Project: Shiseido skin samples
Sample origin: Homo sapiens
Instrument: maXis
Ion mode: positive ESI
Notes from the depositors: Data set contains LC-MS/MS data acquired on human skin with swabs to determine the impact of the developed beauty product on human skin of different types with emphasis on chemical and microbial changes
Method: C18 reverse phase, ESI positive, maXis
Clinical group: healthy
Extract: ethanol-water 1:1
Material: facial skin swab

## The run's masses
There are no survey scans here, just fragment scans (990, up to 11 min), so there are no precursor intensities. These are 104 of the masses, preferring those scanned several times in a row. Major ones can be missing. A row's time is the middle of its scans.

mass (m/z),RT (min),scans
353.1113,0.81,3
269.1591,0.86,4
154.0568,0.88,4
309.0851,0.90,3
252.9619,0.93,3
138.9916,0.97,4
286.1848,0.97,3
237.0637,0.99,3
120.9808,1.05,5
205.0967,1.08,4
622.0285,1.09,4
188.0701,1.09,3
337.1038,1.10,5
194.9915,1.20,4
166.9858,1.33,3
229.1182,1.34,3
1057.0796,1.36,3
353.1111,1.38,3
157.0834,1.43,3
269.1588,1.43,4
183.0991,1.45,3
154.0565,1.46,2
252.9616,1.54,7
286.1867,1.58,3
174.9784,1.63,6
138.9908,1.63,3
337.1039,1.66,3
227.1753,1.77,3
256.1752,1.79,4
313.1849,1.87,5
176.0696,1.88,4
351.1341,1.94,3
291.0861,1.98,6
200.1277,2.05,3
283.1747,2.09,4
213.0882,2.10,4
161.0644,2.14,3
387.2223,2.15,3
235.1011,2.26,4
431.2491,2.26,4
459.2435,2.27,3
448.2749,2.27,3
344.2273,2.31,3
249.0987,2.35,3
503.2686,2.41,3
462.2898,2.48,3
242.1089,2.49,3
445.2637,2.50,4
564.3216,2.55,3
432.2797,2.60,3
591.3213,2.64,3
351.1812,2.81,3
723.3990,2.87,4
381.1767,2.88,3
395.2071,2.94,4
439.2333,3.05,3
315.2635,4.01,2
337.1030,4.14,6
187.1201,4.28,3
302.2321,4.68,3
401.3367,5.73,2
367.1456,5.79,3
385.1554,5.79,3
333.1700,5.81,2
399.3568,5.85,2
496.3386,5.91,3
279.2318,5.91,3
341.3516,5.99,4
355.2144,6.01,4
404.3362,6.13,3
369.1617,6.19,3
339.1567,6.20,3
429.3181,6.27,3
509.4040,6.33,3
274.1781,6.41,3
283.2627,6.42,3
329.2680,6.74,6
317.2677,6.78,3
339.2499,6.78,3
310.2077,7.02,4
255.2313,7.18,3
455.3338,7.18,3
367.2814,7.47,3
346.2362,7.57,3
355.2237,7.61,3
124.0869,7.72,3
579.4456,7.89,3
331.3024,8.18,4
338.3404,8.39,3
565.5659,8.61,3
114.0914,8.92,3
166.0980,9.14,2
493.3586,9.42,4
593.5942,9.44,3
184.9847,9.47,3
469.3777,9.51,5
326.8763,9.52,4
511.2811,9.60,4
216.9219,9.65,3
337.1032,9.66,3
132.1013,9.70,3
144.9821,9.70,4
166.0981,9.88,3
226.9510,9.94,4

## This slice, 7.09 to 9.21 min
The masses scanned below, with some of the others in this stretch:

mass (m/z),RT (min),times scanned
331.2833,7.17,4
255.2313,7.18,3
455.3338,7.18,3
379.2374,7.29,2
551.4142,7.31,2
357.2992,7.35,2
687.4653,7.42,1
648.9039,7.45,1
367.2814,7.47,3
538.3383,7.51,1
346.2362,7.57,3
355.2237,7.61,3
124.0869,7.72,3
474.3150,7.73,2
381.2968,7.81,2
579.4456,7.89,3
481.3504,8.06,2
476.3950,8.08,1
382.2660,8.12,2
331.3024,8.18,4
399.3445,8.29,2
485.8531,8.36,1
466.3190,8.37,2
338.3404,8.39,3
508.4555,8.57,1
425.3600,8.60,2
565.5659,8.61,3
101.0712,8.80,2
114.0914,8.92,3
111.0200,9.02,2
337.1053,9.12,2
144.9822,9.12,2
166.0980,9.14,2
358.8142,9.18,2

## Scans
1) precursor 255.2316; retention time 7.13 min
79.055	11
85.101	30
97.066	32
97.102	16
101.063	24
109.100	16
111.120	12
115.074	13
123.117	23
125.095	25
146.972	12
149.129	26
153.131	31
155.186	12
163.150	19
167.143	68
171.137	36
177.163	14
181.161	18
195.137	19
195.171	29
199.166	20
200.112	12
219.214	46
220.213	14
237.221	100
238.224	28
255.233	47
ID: Assigned ions: 237.221 C16H29O+, 219.214 C16H27+, 171.137 C10H19O2+, 167.143 C11H19O+, 97.066 C6H9O+, 85.101 C6H13+. Ion formula C16H31O2+; adduct and structure open.

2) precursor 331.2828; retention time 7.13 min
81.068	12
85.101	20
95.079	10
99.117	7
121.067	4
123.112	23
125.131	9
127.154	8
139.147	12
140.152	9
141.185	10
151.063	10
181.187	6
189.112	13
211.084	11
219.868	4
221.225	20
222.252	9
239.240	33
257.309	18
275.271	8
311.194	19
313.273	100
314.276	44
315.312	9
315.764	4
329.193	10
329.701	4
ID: Peaks explained: 313.273 C19H37O3+, 239.240 C16H31O+. Likely formula C19H38O4 ([M+H]+, ion C19H39O4+).

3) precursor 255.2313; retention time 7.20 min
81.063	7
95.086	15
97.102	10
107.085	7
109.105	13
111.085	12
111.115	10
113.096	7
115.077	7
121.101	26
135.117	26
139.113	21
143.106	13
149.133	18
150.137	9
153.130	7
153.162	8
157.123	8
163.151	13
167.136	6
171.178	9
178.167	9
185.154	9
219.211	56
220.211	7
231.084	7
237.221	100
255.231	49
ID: Ion formula C16H31O2+; adduct and structure open.

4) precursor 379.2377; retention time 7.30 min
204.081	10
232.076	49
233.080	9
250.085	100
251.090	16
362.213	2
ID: C24H27NO2, seen as [M+NH4]+; assigned to Octocrylene, CCCCC(CC)COC(=O)C(C#N)=C(c1ccccc1)c1ccccc1. Likely class: Benzene and substituted derivatives.
Ranked candidates for C24H27NO2 [M+NH4]+:
93% Octocrylene, CCCCC(CC)COC(=O)C(C#N)=C(c1ccccc1)c1ccccc1
7% other

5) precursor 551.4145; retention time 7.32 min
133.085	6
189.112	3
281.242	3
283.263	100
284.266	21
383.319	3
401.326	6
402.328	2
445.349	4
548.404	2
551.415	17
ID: Likely formula C29H58O9 ([M+H]+, ion C29H59O9+). Likely class: Glycerolipids.
Ranked candidates for C29H58O9 [M+H]+:
5% CCCCCCCCCCCCCCCC(=O)OCCOCC(COCCOCCOCCO)OCCO (in silico)
5% CCCCCCCCCCCCCCCC(=O)OCCOCCOCC(O)COCCOCCOCCO (in silico)
4% CCCCCCCCCCCCCCCC(=O)OCCOC(COCCO)COCCOCCOCCO (in silico)
86% other

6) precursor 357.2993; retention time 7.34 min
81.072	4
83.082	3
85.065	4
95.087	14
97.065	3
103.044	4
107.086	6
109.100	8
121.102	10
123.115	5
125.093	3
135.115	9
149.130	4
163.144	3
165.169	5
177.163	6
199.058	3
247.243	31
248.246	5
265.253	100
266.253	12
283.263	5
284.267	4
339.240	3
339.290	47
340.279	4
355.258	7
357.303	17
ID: Tentative: MG 18:1 (C21H40O4, [M+H]+). Double-bond position and branching are not determined. Compound class: monoacylglycerol.

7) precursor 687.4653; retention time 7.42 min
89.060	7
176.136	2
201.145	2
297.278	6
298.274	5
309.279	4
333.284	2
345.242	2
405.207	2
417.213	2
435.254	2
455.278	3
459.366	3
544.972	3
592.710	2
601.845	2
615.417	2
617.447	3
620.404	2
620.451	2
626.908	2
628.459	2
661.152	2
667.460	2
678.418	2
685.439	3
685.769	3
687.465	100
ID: Losses from the precursor: HF to 667.460. By mass alone: 89.060 C4H9O2+. Possible markers: 89.060 (polyethylene glycol unit). No confident formula. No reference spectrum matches.

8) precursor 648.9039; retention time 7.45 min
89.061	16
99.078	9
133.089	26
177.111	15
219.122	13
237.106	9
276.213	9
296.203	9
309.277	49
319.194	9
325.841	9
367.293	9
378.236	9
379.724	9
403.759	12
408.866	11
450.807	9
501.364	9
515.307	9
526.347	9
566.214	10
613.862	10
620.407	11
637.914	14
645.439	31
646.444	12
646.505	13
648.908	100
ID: Losses from the precursor: H2O + NH3 to 613.862. By mass alone: 89.061 C4H9O2+. Possible markers: 89.061 (polyethylene glycol unit). No confident formula. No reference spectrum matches.

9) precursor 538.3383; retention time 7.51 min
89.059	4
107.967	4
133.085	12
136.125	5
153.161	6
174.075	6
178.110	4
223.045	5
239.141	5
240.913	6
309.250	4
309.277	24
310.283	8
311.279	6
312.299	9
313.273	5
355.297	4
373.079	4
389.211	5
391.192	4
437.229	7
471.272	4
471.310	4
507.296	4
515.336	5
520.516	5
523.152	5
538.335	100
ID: Losses from the precursor: CH5N to 507.296. By mass alone: 89.059 C4H9O2+. Possible markers: 89.059 (polyethylene glycol unit). No confident formula. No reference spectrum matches.

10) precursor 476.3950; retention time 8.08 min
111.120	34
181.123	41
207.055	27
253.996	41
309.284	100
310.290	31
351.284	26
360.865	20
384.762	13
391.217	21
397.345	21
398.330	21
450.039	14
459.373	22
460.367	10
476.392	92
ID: Assigned ions: 460.367 C25H50NO6+, 459.373 C26H51O6+, 398.330 C23H44NO4+, 181.123 C11H17O2+. Ion formula probably C26H54NO6+. Some main peaks are unassigned, so the spectrum may be mixed.

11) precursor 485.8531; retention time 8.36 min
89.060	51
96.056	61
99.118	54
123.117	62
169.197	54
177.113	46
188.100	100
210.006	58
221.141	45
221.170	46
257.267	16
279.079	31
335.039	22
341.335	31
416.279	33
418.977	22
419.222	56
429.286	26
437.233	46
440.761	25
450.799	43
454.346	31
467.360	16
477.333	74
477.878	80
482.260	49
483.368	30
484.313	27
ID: By mass alone: 169.197 C12H25+, 99.118 C7H15+, 89.060 C4H9O2+. Possible markers: 89.060 (polyethylene glycol unit). No confident formula. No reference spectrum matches.

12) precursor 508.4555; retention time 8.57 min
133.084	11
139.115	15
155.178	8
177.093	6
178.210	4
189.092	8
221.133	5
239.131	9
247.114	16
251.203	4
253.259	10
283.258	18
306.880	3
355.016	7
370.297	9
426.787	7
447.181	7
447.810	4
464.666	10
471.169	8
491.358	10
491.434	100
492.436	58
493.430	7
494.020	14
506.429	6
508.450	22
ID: Ion formula C28H62NO6+; adduct and structure open. A better scan would help confirm this.

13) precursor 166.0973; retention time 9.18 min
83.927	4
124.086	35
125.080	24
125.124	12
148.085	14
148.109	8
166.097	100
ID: Likely formula C8H11N3O ([M+H]+, ion C8H12N3O+).
Ranked candidates for C8H11N3O [M+H]+:
35% N-(4,6-dimethylpyrimidin-2-yl)acetamide, CC(=O)Nc1nc(C)cc(C)n1
5% N-(2,4-diaminophenyl)acetamide, CC(=O)Nc1ccc(N)cc1N
60% other

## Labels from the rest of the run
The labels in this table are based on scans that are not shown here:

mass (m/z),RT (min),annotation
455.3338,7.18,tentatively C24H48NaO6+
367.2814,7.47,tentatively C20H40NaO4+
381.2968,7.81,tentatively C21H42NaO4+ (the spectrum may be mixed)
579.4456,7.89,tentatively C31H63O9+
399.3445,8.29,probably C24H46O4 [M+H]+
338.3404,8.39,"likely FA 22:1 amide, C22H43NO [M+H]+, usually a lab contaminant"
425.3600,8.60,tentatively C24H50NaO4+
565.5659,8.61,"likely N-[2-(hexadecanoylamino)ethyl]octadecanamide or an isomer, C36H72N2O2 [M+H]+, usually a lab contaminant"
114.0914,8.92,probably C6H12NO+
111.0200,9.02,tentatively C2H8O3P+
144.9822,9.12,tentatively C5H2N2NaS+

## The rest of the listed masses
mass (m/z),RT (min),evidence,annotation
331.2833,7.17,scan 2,probably C19H38O4 [M+H]+
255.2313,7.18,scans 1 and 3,C16H31O2+
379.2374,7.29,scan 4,"Octocrylene, C24H27NO2 [M+NH4]+, usually a lab contaminant"
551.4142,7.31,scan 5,probably C29H58O9 [M+H]+
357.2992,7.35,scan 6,"tentatively MG 18:1 or an isomer, C21H40O4 [M+H]+"
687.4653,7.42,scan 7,unlabelled
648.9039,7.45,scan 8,unlabelled
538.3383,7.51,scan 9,unlabelled
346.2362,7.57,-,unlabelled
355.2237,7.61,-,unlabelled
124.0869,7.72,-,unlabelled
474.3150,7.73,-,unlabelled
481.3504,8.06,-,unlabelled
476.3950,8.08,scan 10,tentatively C26H54NO6+ (the spectrum may be mixed)
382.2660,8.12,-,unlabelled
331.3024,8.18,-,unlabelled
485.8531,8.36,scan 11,unlabelled
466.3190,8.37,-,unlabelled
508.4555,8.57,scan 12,probably C28H62NO6+
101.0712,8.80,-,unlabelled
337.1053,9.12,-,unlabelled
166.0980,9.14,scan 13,probably C8H11N3O [M+H]+
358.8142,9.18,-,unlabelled